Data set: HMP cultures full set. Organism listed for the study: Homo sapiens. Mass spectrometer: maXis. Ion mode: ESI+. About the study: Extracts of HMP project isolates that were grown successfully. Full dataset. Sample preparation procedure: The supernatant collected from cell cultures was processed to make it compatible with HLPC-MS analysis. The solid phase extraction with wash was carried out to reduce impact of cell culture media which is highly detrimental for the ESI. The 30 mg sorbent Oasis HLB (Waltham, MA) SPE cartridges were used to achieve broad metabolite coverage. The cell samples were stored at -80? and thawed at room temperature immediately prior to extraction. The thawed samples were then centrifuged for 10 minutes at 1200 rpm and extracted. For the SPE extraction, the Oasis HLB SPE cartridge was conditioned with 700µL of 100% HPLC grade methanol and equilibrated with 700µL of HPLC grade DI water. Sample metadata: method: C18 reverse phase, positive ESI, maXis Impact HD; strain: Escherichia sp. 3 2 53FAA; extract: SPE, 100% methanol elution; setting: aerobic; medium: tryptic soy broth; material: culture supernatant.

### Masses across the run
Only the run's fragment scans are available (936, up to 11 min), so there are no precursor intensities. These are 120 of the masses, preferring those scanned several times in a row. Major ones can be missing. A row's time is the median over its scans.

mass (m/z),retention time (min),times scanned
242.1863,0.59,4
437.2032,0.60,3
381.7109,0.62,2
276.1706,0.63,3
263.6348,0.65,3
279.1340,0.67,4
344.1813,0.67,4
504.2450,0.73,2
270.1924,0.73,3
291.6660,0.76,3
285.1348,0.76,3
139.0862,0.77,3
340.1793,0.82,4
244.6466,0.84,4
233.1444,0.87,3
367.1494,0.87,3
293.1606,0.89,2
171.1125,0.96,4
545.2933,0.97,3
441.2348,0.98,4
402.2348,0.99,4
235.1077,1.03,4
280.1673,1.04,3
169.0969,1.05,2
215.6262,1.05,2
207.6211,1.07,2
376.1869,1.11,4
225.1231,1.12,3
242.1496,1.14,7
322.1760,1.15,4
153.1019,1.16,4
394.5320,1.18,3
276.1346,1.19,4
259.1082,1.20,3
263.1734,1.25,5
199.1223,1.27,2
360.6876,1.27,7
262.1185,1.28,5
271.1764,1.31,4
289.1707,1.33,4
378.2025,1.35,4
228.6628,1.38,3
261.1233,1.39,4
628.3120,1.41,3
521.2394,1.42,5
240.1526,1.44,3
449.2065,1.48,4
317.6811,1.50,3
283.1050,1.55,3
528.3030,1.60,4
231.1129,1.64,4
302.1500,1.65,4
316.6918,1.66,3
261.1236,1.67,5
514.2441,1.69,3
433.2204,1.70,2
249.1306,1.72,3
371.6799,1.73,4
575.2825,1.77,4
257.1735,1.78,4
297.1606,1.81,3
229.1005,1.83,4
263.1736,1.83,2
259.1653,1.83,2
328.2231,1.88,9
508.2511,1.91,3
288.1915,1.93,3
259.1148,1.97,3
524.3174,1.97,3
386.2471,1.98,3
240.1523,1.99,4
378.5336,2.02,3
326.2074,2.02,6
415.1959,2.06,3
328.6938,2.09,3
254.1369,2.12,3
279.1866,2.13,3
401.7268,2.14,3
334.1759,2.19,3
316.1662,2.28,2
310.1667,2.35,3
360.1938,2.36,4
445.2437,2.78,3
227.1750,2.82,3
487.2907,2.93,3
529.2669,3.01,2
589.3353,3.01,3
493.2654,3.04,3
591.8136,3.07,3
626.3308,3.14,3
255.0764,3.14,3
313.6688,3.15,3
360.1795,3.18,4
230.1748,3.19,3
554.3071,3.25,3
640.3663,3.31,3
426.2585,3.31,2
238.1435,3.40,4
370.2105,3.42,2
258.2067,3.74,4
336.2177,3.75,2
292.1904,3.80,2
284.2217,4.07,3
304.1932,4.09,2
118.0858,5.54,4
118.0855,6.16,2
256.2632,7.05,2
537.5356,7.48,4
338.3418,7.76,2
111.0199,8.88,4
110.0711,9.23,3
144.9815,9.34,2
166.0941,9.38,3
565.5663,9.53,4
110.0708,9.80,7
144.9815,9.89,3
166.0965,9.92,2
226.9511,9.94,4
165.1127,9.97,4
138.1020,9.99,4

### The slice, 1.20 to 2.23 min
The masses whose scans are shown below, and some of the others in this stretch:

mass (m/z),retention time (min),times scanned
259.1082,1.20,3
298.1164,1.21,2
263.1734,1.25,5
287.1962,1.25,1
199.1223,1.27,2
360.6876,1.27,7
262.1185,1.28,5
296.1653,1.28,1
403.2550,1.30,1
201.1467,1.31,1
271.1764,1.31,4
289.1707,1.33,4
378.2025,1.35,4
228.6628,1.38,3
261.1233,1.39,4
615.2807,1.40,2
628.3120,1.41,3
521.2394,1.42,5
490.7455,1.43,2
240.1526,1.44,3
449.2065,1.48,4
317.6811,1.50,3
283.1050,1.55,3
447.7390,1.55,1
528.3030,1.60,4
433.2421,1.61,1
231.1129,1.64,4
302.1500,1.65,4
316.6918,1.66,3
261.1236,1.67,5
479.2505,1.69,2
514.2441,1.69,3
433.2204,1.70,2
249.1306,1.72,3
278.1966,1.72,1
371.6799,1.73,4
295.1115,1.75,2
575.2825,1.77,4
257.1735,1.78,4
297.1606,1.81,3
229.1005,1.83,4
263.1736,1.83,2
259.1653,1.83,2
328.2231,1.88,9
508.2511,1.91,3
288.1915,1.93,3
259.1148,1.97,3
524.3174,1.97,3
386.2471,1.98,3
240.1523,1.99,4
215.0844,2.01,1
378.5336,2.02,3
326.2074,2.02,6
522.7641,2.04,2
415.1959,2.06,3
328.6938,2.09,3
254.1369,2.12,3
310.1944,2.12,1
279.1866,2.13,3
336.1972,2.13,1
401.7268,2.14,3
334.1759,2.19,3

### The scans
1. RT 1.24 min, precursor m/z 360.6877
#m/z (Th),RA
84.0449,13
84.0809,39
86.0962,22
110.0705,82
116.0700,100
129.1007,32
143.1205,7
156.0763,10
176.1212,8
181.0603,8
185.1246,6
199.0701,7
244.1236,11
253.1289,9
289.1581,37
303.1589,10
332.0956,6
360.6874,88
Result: Small ions: 116.0700 C5H10NO2+, 86.0962 C5H12N+, 84.0809 C5H10N+, 84.0449 C4H6NO+. Formula: undetermined. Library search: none.

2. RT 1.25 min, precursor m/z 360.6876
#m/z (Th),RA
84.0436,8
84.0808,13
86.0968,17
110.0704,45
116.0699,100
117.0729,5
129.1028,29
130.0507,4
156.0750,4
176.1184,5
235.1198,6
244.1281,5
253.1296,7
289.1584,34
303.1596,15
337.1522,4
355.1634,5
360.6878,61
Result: Small ions: 129.1028 C6H13N2O+, 116.0699 C5H10NO2+, 86.0968 C5H12N+, 84.0808 C5H10N+. Formula: undetermined. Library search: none.

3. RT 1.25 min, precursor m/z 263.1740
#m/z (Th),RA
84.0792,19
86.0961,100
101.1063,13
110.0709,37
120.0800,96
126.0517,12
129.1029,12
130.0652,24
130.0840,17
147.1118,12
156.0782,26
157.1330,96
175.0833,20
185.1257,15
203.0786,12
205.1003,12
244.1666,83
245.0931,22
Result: Neutral losses: C6H6 to 185.1257. Small ions: 147.1118 C6H15N2O2+, 130.0652 C9H8N+, 129.1029 C6H13N2O+, 101.1063 C5H13N2+, 86.0961 C5H12N+. Candidate ion formulas, none certain: C15H23N2O2+ 0.12. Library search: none.

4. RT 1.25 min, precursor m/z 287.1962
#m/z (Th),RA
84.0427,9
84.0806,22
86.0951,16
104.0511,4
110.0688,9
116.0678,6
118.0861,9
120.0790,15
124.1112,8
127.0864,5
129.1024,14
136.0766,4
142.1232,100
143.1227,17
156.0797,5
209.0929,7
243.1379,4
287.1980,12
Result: Ion formula probably C14H27N2O4+. Estimated probability 0.59.
Annotated peaks: 84.0806 C5H10N+; 86.0951 C5H12N+; 118.0861 C5H12NO2+ (C9H15NO2 lost); 124.1112 C8H14N+ (C6H13NO4 lost); 127.0864 C6H11N2O+ (C8H16O3 lost); 129.1024 C6H13N2O+ (C8H14O3 lost); 142.1232 C8H16NO+ (C6H11NO3 lost); 156.0797 C11H10N+; 287.1980 C14H27N2O4+ (precursor)

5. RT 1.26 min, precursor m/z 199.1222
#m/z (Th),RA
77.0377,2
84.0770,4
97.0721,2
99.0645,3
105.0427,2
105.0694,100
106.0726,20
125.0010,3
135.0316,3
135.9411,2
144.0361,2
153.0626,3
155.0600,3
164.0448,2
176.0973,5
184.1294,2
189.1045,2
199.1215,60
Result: Ion C13H15N2+, likely [M+H]+ of C13H14N2; structure open. A better scan would help confirm this. Estimated probability 0.88.
Annotated peaks: 105.0694 C8H9+ (C5H6N2 lost); 199.1215 C13H15N2+ (precursor)
Possible structures for C13H14N2 [M+H]+ (probability): 1-[(2-methylphenyl)methyl]pyridin-4-imine, Cc1ccccc1Cn1ccc(=N)cc1 0.07; 1-[(3-methylphenyl)methyl]pyridin-4-imine, Cc1cccc(Cn2ccc(=N)cc2)c1 0.04; something else 0.89

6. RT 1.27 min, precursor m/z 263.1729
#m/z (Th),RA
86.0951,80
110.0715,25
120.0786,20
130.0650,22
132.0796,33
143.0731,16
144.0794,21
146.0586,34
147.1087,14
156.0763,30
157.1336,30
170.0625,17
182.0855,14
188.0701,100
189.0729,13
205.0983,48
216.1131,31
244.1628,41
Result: Small ions: 86.0951 C5H12N+. Formula: undetermined. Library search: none.

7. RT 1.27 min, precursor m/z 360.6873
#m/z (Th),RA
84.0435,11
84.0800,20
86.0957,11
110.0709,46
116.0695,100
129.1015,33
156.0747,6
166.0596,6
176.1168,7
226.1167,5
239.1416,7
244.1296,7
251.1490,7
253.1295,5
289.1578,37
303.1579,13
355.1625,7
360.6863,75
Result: Small ions: 116.0695 C5H10NO2+, 86.0957 C5H12N+, 84.0800 C5H10N+. Formula: undetermined. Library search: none.

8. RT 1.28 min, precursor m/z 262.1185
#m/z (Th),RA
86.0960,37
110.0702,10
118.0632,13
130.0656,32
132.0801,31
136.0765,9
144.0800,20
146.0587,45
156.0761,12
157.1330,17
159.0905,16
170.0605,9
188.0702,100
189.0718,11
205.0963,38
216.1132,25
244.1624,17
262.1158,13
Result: Tentatively Glycyl-tryptophan, NCC(=O)NC(Cc1c[nH]c2ccccc12)C(=O)O or a related isomer (C13H15N3O3, [M+H]+). Estimated probability 0.68.
Annotated peaks: 86.0960 C5H12N+ (C8H4N2O3 lost); 110.0702 C5H8N3+ (C8H8O3 lost); 130.0656 C9H8N+ (C4H8N2O3 lost); 132.0801 C9H10N+ (C4H6N2O3 lost); 136.0765 C8H10NO+ (C5H6N2O2 lost); 144.0800 C10H10N+ (C3H6N2O3 lost); 146.0587 C9H8NO+ (C4H8N2O2 lost); 156.0761 C6H10N3O2+ (C7H6O lost); 159.0905 C10H11N2+ (C3H5NO3 lost); 170.0605 C11H8NO+ (C2H8N2O2 lost); 188.0702 C11H10NO2+ (C2H6N2O lost); 205.0963 C11H13N2O2+ (C2H3NO lost); 216.1132 C12H14N3O+ (CH2O2 lost); 262.1158 C13H16N3O3+ (precursor)

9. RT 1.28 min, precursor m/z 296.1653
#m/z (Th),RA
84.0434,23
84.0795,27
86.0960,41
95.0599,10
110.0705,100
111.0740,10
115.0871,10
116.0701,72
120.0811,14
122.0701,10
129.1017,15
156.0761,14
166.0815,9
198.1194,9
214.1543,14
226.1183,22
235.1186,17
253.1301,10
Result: Small ions: 116.0701 C5H10NO2+, 115.0871 C5H11N2O+, 95.0599 C5H7N2+, 86.0960 C5H12N+, 84.0795 C5H10N+. Candidate ion formulas, none certain: C11H26N3O4S+ 0.20. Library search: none.

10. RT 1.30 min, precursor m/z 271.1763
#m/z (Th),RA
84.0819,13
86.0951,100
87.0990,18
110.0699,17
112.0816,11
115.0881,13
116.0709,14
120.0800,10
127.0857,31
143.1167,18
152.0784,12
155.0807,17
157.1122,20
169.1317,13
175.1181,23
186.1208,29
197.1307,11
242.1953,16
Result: Small ions: 116.0709 C5H10NO2+, 86.0951 C5H12N+. Candidate ion formulas, none certain: C12H23N4O3+ 0.16. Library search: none.

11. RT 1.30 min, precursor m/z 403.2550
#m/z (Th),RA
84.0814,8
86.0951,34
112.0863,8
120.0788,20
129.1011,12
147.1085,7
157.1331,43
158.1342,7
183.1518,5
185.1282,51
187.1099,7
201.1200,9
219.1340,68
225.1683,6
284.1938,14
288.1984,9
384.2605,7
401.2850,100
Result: Ion C18H35N4O6+, likely [M+H]+ of C18H34N4O6; structure open. Estimated probability 0.93. Class: Polypeptides.
Annotated peaks: 84.0814 C5H10N+; 86.0951 C5H12N+; 112.0863 C5H10N3+; 129.1011 C6H13N2O+; 157.1331 C8H17N2O+; 185.1282 C9H17N2O2+; 219.1340 C9H19N2O4+ (C9H16N2O2 lost)

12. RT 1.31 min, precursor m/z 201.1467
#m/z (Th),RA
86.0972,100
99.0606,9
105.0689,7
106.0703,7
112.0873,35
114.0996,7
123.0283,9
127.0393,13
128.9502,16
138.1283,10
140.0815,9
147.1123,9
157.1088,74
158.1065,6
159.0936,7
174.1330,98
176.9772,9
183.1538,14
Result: Formula: undetermined. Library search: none.

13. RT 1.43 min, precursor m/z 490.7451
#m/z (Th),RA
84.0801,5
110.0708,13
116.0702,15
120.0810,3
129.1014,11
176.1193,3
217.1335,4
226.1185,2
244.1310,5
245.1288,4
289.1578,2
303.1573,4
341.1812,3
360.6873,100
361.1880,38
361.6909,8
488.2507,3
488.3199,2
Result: Small ions: 116.0702 C5H10NO2+, 84.0801 C5H10N+. Formula: undetermined. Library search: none.

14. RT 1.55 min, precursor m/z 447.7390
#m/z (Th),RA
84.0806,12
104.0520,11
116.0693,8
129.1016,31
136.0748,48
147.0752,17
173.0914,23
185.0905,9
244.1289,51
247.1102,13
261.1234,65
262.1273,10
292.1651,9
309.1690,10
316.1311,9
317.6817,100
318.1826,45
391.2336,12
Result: Small ions: 147.0752 C5H11N2O3+, 116.0693 C5H10NO2+, 84.0806 C5H10N+. Formula: undetermined. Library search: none.

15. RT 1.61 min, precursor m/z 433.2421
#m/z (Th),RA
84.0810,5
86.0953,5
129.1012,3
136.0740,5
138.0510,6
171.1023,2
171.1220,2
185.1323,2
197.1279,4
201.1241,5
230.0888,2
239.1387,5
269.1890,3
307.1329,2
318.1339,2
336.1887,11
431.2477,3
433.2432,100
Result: Ion formula probably C20H34N4NaO5+. Another ion of the same compound would help confirm this. Estimated probability 0.58.
Annotated peaks: 84.0810 C5H10N+; 86.0953 C5H12N+; 129.1012 C6H13N2O+; 171.1023 C9H15O3+; 171.1220 C5H16N4NaO+; 185.1323 C14H17+; 197.1279 C10H17N2O2+; 230.0888 C10H13N3NaO2+; 433.2432 C20H34N4NaO5+ (precursor)

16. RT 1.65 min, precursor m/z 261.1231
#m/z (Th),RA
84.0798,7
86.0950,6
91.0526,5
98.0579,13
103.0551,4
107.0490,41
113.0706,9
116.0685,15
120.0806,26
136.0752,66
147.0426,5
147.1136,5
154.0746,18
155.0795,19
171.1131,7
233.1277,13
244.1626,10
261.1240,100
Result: [M+H]+ of C14H16N2O3; probably cyclo(tyrosyl-prolyl), O=C1NC(Cc2ccc(O)cc2)C(=O)N2CCCC12 or a near isomer. Estimated probability 0.86.
Annotated peaks: 84.0798 C5H10N+ (C9H7NO3 lost); 86.0950 C5H12N+ (C9H5NO3 lost); 103.0551 C8H7+ (C6H10N2O3 lost); 107.0490 C7H7O+ (C7H10N2O2 lost); 113.0706 C5H9N2O+ (C9H8O2 lost); 136.0752 C8H10NO+ (C6H7NO2 lost); 147.0426 C9H7O2+ (C5H10N2O lost); 233.1277 C13H17N2O2+ (CO lost); 261.1240 C14H17N2O3+ (precursor)

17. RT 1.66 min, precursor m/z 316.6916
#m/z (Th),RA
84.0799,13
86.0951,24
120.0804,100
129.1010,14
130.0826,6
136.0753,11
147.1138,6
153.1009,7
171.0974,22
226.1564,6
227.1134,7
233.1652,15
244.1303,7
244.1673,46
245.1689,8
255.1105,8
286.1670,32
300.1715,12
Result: Small ions: 86.0951 C5H12N+, 84.0799 C5H10N+. Formula: undetermined. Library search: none.

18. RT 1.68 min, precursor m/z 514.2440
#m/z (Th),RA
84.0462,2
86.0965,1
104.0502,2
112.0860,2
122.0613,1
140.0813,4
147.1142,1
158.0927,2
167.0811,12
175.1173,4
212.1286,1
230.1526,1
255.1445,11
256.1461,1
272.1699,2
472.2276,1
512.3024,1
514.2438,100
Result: Ion C21H36N7O6S+, likely [M+H]+ of C21H35N7O6S; structure open. Estimated probability 0.79.
Annotated peaks: 86.0965 C5H12N+; 104.0502 C7H6N+; 112.0860 C5H10N3+; 140.0813 C6H10N3O+; 158.0927 C6H12N3O2+; 167.0811 C8H11N2O2+; 230.1526 C15H20NO+; 255.1445 C11H19N4O3+; 272.1699 C11H22N5O3+; 514.2438 C21H36N7O6S+ (precursor)
Possible structures for C21H35N7O6S [M+H]+ (probability): CSCCC(NC(=O)C1CCC(=O)N1)C(=O)N1CCCC1C(=O)NC(CCCNC(=N)N)C(=O)O (in silico) 0.10; something else 0.90

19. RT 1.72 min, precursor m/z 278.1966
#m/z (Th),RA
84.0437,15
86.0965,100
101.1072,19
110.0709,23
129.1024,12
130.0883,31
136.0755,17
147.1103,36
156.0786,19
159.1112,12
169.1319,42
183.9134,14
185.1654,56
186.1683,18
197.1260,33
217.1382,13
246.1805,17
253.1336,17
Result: Small ions: 129.1024 C6H13N2O+, 101.1072 C5H13N2+, 86.0965 C5H12N+. Formula: undetermined. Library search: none.

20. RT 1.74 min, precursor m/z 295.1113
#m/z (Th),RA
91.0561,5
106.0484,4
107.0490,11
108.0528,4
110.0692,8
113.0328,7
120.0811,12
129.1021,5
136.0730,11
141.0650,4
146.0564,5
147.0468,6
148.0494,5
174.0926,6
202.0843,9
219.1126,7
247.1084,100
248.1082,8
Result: Ion formula probably C14H19N2O3S+. A better scan would help confirm this. Estimated probability 0.73.
Annotated peaks: 91.0561 C4H11S+; 107.0490 C7H7O+ (C7H12N2O2S lost); 129.1021 C6H13N2O+ (C8H6O2S lost); 147.0468 C6H11O2S+ (C8H8N2O lost); 202.0843 C12H12NO2+ (C2H7NOS lost); 219.1126 C12H15N2O2+ (C2H4OS lost); 247.1084 C13H15N2O3+ (CH4S lost)
Possible structures for C14H18N2O3S [M+H]+ (probability): CSCCC1NC(=O)C(Cc2ccc(O)cc2)NC1=O 0.30; something else 0.70

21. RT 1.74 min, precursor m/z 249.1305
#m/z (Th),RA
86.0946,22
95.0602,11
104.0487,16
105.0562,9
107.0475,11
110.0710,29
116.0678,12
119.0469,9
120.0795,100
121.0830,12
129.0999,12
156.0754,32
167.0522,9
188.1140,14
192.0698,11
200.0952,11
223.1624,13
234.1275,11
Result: Small ions: 95.0602 C5H7N2+. Formula: undetermined. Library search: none.

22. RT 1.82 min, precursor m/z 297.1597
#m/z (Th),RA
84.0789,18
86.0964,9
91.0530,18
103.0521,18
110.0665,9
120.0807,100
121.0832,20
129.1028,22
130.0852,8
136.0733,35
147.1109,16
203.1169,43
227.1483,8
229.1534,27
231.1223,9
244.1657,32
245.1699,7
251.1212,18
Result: Ion formula probably C18H21N2O2+. A better scan would help confirm this. Some main peaks are unassigned, so the spectrum may be mixed.

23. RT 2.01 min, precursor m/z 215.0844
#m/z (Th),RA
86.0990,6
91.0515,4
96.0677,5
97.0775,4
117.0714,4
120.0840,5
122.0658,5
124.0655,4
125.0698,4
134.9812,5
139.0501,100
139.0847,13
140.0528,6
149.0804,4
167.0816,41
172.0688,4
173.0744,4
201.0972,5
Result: Ion formula probably C9H15N2O2S+. Estimated probability 0.64.
Annotated peaks: 139.0501 C6H7N2O2+ (C3H8S lost); 167.0816 C8H11N2O2+ (CH4S lost)

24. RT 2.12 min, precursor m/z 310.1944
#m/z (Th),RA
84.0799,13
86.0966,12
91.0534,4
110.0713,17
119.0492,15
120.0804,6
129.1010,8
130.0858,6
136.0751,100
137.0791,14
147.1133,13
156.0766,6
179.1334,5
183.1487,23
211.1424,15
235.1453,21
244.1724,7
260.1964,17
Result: Small ions: 86.0966 C5H12N+, 84.0799 C5H10N+. Formula: undetermined. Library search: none.

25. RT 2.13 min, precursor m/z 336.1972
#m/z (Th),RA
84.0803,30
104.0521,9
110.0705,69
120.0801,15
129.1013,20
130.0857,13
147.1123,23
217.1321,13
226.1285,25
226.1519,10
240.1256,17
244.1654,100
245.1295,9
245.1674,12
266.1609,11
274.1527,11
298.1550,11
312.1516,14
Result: Small ions: 84.0803 C5H10N+. Formula: undetermined. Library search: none.

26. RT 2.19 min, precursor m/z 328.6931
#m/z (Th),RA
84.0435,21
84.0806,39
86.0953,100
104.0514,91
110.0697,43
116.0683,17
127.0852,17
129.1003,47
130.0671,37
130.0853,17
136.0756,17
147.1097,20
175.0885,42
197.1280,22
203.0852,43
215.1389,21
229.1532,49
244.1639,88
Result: Small ions: 86.0953 C5H12N+, 84.0806 C5H10N+. Formula: undetermined. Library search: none.

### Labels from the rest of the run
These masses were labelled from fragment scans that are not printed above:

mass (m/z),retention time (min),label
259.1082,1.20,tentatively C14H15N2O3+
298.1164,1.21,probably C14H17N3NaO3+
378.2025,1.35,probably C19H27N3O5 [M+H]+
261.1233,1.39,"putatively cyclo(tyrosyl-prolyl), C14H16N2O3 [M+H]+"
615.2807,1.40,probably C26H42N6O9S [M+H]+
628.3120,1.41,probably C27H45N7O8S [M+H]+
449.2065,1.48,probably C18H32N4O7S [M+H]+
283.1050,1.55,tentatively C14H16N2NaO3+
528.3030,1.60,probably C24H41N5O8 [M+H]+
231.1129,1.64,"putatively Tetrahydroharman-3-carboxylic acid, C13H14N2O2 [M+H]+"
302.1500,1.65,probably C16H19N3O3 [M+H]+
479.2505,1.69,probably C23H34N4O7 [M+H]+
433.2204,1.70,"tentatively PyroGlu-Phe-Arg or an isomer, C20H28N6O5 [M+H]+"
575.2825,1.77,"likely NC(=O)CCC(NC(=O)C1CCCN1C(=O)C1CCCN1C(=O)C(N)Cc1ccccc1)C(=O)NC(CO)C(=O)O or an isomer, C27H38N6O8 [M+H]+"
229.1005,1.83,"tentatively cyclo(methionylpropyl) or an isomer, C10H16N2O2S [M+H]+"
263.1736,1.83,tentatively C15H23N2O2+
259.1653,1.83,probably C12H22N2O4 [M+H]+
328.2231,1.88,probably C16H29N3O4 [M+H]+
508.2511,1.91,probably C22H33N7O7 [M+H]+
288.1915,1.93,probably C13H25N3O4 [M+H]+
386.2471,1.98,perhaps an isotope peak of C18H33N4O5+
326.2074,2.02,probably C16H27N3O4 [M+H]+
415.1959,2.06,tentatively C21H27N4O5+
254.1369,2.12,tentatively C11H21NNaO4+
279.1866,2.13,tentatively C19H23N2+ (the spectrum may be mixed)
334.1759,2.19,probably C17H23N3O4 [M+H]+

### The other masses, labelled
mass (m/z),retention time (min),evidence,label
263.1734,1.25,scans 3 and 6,unlabelled
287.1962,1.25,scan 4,tentatively C14H27N2O4+
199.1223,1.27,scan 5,probably C13H14N2 [M+H]+
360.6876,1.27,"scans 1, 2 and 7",unlabelled
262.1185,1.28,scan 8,"tentatively Glycyl-tryptophan or an isomer, C13H15N3O3 [M+H]+"
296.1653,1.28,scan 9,unlabelled
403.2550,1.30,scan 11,probably C18H34N4O6 [M+H]+
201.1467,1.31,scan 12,unlabelled
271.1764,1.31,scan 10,unlabelled
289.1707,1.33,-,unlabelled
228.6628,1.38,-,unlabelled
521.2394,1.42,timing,probably [2M+H]+ of the molecule that gives 261.1233 (putatively cyclo(tyrosyl-prolyl))
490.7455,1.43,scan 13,unlabelled
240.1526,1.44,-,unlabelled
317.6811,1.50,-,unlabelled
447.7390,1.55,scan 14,unlabelled
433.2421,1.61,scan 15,tentatively C20H34N4NaO5+
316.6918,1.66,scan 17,unlabelled
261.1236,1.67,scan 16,"likely cyclo(tyrosyl-prolyl) or an isomer, C14H16N2O3 [M+H]+"
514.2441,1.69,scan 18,probably C21H35N7O6S [M+H]+
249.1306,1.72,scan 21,unlabelled
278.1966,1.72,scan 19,unlabelled
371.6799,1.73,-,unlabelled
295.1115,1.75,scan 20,tentatively C14H19N2O3S+
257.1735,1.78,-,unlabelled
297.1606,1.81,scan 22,tentatively C18H21N2O2+ (the spectrum may be mixed)
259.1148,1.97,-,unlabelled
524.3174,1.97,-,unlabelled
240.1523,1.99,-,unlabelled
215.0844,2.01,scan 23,tentatively C9H15N2O2S+
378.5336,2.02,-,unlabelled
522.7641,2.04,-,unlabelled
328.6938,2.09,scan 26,unlabelled
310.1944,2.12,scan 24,unlabelled
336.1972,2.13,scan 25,unlabelled
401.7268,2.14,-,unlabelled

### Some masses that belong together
- At 1.39 min, 2 masses probably come from one molecule, putatively cyclo(tyrosyl-prolyl) (C14H16N2O3): 261.1233 [M+H]+ and 521.2394 [2M+H]+.